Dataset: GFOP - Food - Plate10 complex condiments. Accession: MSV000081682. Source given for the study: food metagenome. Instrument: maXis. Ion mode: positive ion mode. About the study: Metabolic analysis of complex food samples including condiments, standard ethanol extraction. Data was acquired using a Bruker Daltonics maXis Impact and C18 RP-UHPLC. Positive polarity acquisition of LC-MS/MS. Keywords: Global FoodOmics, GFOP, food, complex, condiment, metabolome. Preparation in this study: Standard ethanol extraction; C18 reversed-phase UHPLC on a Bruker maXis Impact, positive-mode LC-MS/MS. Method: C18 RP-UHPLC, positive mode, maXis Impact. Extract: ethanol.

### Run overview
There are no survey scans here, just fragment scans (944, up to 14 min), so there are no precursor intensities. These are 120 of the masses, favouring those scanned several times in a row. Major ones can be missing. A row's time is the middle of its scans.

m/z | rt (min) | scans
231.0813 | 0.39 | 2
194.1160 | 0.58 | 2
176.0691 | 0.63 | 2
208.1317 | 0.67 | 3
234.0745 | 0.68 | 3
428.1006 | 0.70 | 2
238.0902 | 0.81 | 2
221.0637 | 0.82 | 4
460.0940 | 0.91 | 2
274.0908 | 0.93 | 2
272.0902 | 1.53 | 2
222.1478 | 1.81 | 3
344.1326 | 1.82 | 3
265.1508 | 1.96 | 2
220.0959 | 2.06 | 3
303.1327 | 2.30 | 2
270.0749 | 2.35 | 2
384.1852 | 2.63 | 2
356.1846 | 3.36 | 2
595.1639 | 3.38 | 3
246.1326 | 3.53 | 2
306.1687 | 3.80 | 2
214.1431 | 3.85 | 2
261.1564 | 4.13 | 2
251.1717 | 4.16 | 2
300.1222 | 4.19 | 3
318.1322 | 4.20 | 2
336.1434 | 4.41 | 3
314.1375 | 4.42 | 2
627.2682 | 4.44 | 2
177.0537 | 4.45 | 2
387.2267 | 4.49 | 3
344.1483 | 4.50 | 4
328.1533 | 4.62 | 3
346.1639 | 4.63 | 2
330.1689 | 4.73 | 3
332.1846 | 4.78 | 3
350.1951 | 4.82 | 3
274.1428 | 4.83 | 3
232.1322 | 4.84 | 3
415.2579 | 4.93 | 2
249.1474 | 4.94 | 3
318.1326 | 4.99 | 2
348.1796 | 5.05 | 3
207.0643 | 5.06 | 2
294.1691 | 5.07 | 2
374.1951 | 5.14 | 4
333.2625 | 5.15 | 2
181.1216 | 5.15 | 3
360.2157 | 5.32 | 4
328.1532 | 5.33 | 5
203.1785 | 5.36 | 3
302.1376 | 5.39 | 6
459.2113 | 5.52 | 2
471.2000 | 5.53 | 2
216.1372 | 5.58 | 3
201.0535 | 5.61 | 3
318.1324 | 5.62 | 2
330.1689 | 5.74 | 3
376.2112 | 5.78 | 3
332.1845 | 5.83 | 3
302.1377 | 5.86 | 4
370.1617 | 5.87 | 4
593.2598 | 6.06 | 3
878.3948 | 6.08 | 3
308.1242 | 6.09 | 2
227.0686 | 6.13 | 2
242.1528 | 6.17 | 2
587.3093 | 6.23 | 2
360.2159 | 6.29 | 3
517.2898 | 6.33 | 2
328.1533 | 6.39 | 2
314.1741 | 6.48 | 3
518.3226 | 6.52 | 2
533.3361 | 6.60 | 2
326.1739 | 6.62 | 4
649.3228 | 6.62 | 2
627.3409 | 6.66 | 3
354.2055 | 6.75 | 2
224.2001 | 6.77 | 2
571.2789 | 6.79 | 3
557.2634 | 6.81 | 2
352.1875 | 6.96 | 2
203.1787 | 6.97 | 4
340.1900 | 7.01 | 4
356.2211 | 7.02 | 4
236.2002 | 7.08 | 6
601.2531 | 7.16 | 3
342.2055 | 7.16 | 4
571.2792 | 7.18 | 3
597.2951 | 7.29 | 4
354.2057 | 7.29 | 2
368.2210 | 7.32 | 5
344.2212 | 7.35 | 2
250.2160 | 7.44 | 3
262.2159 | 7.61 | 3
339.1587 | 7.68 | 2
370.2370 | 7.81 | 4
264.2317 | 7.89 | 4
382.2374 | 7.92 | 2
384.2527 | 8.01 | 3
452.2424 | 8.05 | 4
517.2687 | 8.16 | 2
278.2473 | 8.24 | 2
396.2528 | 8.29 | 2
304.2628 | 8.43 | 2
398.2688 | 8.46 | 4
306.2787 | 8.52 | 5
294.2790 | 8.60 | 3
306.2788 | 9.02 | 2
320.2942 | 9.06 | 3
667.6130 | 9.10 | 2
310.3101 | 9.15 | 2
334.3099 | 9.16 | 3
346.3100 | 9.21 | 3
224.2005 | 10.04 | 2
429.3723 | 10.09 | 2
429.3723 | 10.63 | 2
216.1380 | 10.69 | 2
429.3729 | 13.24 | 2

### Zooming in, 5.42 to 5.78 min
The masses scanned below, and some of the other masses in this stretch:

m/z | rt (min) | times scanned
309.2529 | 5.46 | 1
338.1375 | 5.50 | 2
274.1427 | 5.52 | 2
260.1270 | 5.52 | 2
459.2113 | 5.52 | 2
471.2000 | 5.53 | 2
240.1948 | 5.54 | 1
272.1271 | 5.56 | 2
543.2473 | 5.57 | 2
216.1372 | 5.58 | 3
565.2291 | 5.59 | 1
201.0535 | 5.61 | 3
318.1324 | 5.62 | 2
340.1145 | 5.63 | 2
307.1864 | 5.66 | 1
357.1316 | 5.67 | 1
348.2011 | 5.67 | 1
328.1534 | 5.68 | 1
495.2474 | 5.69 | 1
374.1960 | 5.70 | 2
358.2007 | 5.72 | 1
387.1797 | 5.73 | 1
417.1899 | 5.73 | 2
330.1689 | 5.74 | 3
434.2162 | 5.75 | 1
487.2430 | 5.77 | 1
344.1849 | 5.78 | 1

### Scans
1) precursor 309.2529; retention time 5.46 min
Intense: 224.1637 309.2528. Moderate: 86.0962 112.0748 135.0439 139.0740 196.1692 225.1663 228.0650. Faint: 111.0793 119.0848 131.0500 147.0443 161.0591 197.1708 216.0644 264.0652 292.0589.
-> Tentative composition C18H33N2O2+.
Peak assignments:
- 86.0962: C5H12N+
- 111.0793: C7H11O+
- 112.0748: C6H10NO+
- 119.0848: C9H11+
- 139.0740: C8H11O2+
- 147.0443: C9H7O2+
- 161.0591: C10H9O2+
- 196.1692: C12H22NO+
- 224.1637: C13H22NO2+ loss of C5H11N
- 309.2528: precursor

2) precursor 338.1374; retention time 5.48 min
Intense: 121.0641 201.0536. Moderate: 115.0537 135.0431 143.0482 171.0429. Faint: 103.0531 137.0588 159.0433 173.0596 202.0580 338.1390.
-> Ion formula C20H20NO4+; adduct and structure open. Class: Benzodioxoles.
Peak assignments:
- 103.0531: C8H7+
- 115.0537: C9H7+
- 121.0641: C8H9O+
- 137.0588: C8H9O2+
- 143.0482: C10H7O+
- 159.0433: C10H7O2+
- 171.0429: C11H7O2+
- 173.0596: C11H9O2+
- 201.0536: C12H9O3+
- 338.1390: precursor

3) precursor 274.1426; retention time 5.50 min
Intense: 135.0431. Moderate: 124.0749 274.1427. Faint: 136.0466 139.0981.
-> Ion formula C16H20NO3+; adduct and structure open. Class: Benzodioxoles.
Peak assignments:
- 124.0749: C7H10NO+
- 274.1427: precursor

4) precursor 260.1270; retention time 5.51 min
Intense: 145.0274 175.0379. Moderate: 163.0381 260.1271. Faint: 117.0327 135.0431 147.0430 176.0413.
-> [M+H]+, C15H17NO3, O=C(C=Cc1ccc2c(c1)OCO2)N1CCCCC1, Ilepcimide [level 2]. Compound class: Phenylpropanoids and polyketides > Cinnamic acids and derivatives.
Peak assignments:
- 117.0327: C8H5O+
- 145.0274: C9H5O2+
- 147.0430: C9H7O2+ coumaroyl acylium
- 163.0381: C9H7O3+ caffeoyl acylium
- 175.0379: C10H7O3+ loss of C5H11N
- 260.1271: precursor

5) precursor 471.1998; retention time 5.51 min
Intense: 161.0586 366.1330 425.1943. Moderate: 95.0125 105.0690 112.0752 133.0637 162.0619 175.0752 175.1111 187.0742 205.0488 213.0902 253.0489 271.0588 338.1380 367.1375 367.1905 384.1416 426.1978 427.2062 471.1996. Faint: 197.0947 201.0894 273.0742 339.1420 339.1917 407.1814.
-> [M+H]+ of C26H30O8, probably Limonin, CC1(C)OC2CC(=O)OCC23C1CC(=O)C1(C)C3CCC2(C)C(c3ccoc3)OC(=O)C3OC321.
Possible structures for C26H30O8 [M+H]+ (probability):
- Limonin, CC1(C)OC2CC(=O)OCC23C1CC(=O)C1(C)C3CCC2(C)C(c3ccoc3)OC(=O)C3OC321 0.83
- not listed 0.17
Peak assignments:
- 95.0125: C5H3O2+
- 105.0690: C8H9+
- 133.0637: C9H9O+
- 161.0586: C10H9O2+
- 175.0752: C11H11O2+
- 175.1111: C12H15O+
- 187.0742: C12H11O2+
- 197.0947: C14H13O+
- 201.0894: C13H13O2+
- 205.0488: C11H9O4+
- 213.0902: C14H13O2+
- 253.0489: C15H9O4+
- 271.0588: C15H11O5+
- 273.0742: C15H13O5+
- 367.1905: C23H27O4+
- 407.1814: C25H27O5+ loss of CH2O2 + H2O
- 425.1943: C25H29O6+ loss of CH2O2
- 471.1996: precursor

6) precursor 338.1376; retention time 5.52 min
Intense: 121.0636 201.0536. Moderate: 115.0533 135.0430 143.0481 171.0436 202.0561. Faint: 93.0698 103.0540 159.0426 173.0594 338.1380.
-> Ion formula C20H20NO4+; adduct and structure open. Class: Benzodioxoles.
Peak assignments:
- 93.0698: C7H9+
- 103.0540: C8H7+
- 115.0533: C9H7+
- 121.0636: C8H9O+
- 143.0481: C10H7O+
- 159.0426: C10H7O2+
- 171.0436: C11H7O2+
- 173.0594: C11H9O2+
- 201.0536: C12H9O3+
- 338.1380: precursor

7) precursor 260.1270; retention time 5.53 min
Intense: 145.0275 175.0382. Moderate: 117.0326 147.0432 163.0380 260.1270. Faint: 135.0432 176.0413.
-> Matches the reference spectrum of Ilepcimide. Formula C15H17NO3, ion [M+H]+, structure O=C(C=Cc1ccc2c(c1)OCO2)N1CCCCC1. Stereochemistry is not determined. (Phenylpropanoids and polyketides > Cinnamic acids and derivatives).
Peak assignments:
- 117.0326: C8H5O+
- 145.0275: C9H5O2+
- 147.0432: C9H7O2+ coumaroyl acylium
- 163.0380: C9H7O3+ caffeoyl acylium
- 175.0382: C10H7O3+ loss of C5H11N
- 260.1270: precursor

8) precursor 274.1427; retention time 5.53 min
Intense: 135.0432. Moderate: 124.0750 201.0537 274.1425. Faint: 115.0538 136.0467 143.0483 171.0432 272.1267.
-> C16H19NO3, [M+H]+: Piperlonguminine or an isomer (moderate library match). CC(C)CNC(=O)C=CC=Cc1ccc2c(c1)OCO2. Belongs to Organoheterocyclic compounds > Benzodioxoles.
Peak assignments:
- 115.0538: C9H7+
- 143.0483: C10H7O+
- 171.0432: C11H7O2+
- 201.0537: C12H9O3+ loss of C4H11N
- 274.1425: precursor

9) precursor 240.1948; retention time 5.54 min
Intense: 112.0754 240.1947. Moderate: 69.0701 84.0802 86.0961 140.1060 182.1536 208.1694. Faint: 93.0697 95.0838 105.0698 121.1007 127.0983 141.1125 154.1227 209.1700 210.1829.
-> Likely formula C14H25NO2 ([M+H]+, ion C14H26NO2+).
Peak assignments:
- 69.0701: C5H9+
- 84.0802: C5H10N+
- 86.0961: C5H12N+
- 93.0697: C7H9+
- 105.0698: C8H9+
- 112.0754: C6H10NO+
- 121.1007: C9H13+
- 140.1060: C8H14NO+
- 154.1227: C9H16NO+ loss of C5H10O
- 182.1536: C11H20NO+ loss of C3H6O
- 208.1694: C13H22NO+ loss of CH4O
- 240.1947: precursor

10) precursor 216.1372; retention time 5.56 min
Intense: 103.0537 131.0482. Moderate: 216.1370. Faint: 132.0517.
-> Ion formula C14H18NO+; adduct and structure open. Class: Cinnamic acids and derivatives.
Peak assignments:
- 103.0537: C8H7+
- 131.0482: C9H7O+ loss of C5H11N
- 216.1370: precursor

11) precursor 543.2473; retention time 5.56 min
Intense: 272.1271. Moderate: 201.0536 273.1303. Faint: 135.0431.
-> Ion formula C32H35N2O6+; adduct and structure open. Class: Benzodioxoles.
Peak assignments:
- 201.0536: C12H9O3+
- 272.1271: C16H18NO3+

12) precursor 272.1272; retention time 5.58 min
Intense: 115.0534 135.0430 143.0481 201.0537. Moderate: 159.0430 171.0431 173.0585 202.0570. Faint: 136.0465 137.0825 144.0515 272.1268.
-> [M+H]+ of Piperyline (C16H17NO3); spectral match. C1CCN(C(=O)C=CC=Cc2ccc3c(c2)OCO3)C1. Class: Organoheterocyclic compounds > Benzodioxoles.
Peak assignments:
- 115.0534: C9H7+
- 143.0481: C10H7O+
- 159.0430: C10H7O2+
- 171.0431: C11H7O2+
- 173.0585: C11H9O2+ loss of C5H9NO
- 201.0537: C12H9O3+ loss of C4H9N
- 272.1268: precursor

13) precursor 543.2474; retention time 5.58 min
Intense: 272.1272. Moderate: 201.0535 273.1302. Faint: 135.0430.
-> Appears at about the same time as scan 12, and the two masses fit one molecule, C16H17NO3, as [M+H]+ there and [2M+H]+ here. So this ion is probably C32H35N2O6+.
Peak assignments:
- 201.0535: C12H9O3+
- 272.1272: C16H18NO3+

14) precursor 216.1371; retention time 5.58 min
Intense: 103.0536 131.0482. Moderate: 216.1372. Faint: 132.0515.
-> Ion formula C14H18NO+; adduct and structure open. Class: Cinnamic acids and derivatives.
Peak assignments:
- 103.0536: C8H7+
- 131.0482: C9H7O+ loss of C5H11N
- 216.1372: precursor

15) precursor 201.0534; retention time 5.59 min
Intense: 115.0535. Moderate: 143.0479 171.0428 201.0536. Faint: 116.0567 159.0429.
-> Ion formula C12H9O3+; adduct and structure open. Class: Benzodioxoles.
Peak assignments:
- 115.0535: C9H7+ loss of C3H2O3
- 143.0479: C10H7O+ loss of C2H2O2
- 159.0429: C10H7O2+ loss of C2H2O
- 171.0428: C11H7O2+ loss of CH2O
- 201.0536: precursor

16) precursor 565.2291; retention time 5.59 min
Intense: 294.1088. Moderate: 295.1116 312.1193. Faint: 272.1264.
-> Appears at about the same time as scan 12, and together they fit one molecule, C16H17NO3, as [M+H]+ there and [2M+Na]+ here. That would make the ion C32H34N2NaO6+.
Peak assignments:
- 272.1264: C16H18NO3+
- 294.1088: C16H17NNaO3+
- 312.1193: C16H19NNaO4+

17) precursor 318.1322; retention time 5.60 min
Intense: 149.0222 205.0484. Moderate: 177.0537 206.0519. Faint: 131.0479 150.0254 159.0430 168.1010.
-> Ion formula C17H20NO5+; adduct and structure open.
Peak assignments:
- 131.0479: C9H7O+
- 149.0222: C8H5O3+
- 159.0430: C10H7O2+
- 168.1010: C9H14NO2+
- 177.0537: C10H9O3+
- 205.0484: C11H9O4+

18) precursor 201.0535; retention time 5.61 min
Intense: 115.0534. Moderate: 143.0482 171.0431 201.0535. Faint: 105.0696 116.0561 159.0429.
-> Ion formula C12H9O3+; adduct and structure open. Class: Benzodioxoles.
Peak assignments:
- 115.0534: C9H7+ loss of C3H2O3
- 143.0482: C10H7O+ loss of C2H2O2
- 159.0429: C10H7O2+ loss of C2H2O
- 171.0431: C11H7O2+ loss of CH2O
- 201.0535: precursor

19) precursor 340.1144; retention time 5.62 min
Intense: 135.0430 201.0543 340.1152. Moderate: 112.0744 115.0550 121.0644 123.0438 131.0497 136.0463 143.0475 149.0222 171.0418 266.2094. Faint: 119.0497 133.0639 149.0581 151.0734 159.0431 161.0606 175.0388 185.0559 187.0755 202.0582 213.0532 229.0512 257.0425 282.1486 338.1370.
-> [M+Na]+ of C17H19NO5; best candidate, uncertain: Piperodione, O=C(CCC(=O)c1ccc2c(c1)OCO2)C(=O)N1CCCCC1. This ion alone may not settle the call.
Peak assignments:
- 112.0744: C6H10NO+
- 121.0644: C8H9O+
- 123.0438: C7H7O2+
- 133.0639: C9H9O+
- 143.0475: C10H7O+
- 149.0222: C8H5O3+
- 149.0581: C9H9O2+
- 159.0431: C10H7O2+
- 171.0418: C9H8NaO2+
- 175.0388: C10H7O3+
- 185.0559: C10H10NaO2+
- 187.0755: C12H11O2+
- 201.0543: C12H9O3+
- 213.0532: C13H9O3+
- 257.0425: C14H9O5+
- 340.1152: precursor

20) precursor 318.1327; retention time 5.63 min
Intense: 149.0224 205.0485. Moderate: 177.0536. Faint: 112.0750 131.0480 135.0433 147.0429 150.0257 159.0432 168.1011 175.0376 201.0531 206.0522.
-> Elutes with scan 19, and the two masses fit one molecule, C17H19NO5, as [M+Na]+ there and [M+H]+ here. That would make the ion C17H20NO5+.
Peak assignments:
- 112.0750: C6H10NO+
- 131.0480: C9H7O+
- 147.0429: C9H7O2+
- 149.0224: C8H5O3+
- 159.0432: C10H7O2+
- 168.1011: C9H14NO2+
- 175.0376: C10H7O3+
- 177.0536: C10H9O3+
- 201.0531: C12H9O3+
- 205.0485: C11H9O4+

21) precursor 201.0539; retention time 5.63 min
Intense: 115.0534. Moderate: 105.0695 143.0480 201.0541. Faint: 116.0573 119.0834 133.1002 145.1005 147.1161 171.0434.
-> Ion formula C12H9O3+; adduct and structure open. Class: Benzodioxoles.
Peak assignments:
- 115.0534: C9H7+ loss of C3H2O3
- 143.0480: C10H7O+ loss of C2H2O2
- 171.0434: C11H7O2+ loss of CH2O
- 201.0541: precursor

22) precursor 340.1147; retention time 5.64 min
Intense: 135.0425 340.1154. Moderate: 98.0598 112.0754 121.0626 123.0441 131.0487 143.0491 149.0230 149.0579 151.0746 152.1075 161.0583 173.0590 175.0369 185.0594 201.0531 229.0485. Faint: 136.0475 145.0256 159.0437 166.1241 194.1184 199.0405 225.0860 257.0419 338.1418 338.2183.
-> [M+Na]+ of C17H19NO5; best candidate, uncertain: Piperodione, O=C(CCC(=O)c1ccc2c(c1)OCO2)C(=O)N1CCCCC1. This ion alone may not settle the call.
Peak assignments:
- 98.0598: C5H8NO+
- 112.0754: C6H10NO+
- 121.0626: C6H10NaO+
- 123.0441: C7H7O2+
- 131.0487: C9H7O+
- 143.0491: C10H7O+
- 145.0256: C7H6NaO2+
- 149.0230: C8H5O3+
- 151.0746: C9H11O2+
- 159.0437: C10H7O2+
- 161.0583: C10H9O2+
- 173.0590: C11H9O2+
- 185.0594: C12H9O2+
- 201.0531: C12H9O3+
- 229.0485: C13H9O4+
- 340.1154: precursor

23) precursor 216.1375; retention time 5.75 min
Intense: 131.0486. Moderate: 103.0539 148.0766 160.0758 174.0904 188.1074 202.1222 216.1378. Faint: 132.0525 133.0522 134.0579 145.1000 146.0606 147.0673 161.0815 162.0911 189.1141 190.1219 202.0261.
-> Likely formula C14H17NO ([M+H]+, ion C14H18NO+).
Possible structures for C14H17NO [M+H]+ (probability):
- N-cyclopentyl-3-phenylprop-2-enamide, O=C(C=Cc1ccccc1)NC1CCCC1 0.04
- CC=CCCNC(=O)C=Cc1ccccc1 (in silico) 0.03
- CC(C)=CCNC(=O)C=Cc1ccccc1 (in silico) 0.03
- not listed 0.90
Peak assignments:
- 103.0539: C8H7+
- 131.0486: C9H7O+ loss of C5H11N
- 145.1000: C11H13+ loss of C3H5NO
- 160.0758: C10H10NO+ loss of C4H8
- 162.0911: C10H12NO+ loss of C4H6
- 174.0904: C11H12NO+ loss of C3H6
- 190.1219: C12H16NO+ loss of C2H2
- 202.1222: C13H16NO+ loss of CH2
- 216.1378: precursor

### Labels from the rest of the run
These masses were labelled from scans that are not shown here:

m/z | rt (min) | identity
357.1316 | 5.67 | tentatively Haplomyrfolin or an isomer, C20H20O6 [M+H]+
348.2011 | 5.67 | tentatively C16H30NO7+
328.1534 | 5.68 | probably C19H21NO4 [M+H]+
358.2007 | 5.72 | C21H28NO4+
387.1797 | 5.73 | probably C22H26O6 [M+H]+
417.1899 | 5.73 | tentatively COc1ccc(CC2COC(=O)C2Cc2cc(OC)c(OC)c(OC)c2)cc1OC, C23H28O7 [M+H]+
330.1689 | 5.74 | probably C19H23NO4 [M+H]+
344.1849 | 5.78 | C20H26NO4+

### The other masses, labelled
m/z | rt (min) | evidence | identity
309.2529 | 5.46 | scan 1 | tentatively C18H33N2O2+
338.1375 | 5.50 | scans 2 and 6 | C20H20NO4+
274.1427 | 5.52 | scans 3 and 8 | tentatively Piperlonguminine or an isomer, C16H19NO3 [M+H]+
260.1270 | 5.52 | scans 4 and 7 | putatively Ilepcimide, C15H17NO3 [M+H]+
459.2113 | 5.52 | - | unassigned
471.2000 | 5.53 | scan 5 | likely Limonin, C26H30O8 [M+H]+
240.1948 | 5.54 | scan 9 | probably C14H25NO2 [M+H]+
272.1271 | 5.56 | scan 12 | putatively Piperyline, C16H17NO3 [M+H]+
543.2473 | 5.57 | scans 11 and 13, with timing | probably [2M+H]+ of the molecule that gives 272.1271 (putatively Piperyline)
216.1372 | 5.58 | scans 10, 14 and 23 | probably C14H17NO [M+H]+
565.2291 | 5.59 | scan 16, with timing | probably [2M+Na]+ of the molecule that gives 272.1271 (putatively Piperyline)
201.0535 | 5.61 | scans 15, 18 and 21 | C12H9O3+
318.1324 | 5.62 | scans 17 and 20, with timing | probably [M+H]+ of the molecule that gives 340.1145 (tentatively Piperodione)
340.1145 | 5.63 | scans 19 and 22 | tentatively Piperodione, C17H19NO5 [M+Na]+
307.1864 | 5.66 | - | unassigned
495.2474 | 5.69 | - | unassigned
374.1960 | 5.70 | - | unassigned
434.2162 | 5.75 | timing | probably [M+NH4]+ of the molecule that gives 417.1899 (C23H28O7)
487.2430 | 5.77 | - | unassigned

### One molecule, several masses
- At 5.56 min, 3 masses probably come from one molecule, putatively Piperyline (C16H17NO3): 272.1271 [M+H]+, 543.2473 [2M+H]+ and 565.2291 [2M+Na]+.
- At 5.63 min, 2 masses probably come from one molecule, tentatively Piperodione (C17H19NO5): 340.1145 [M+Na]+ and 318.1324 [M+H]+.
- At 5.73 min, 2 masses probably come from one molecule, tentatively COc1ccc(CC2COC(=O)C2Cc2cc(OC)c(OC)c(OC)c2)cc1OC (C23H28O7): 417.1899 [M+H]+ and 434.2162 [M+NH4]+.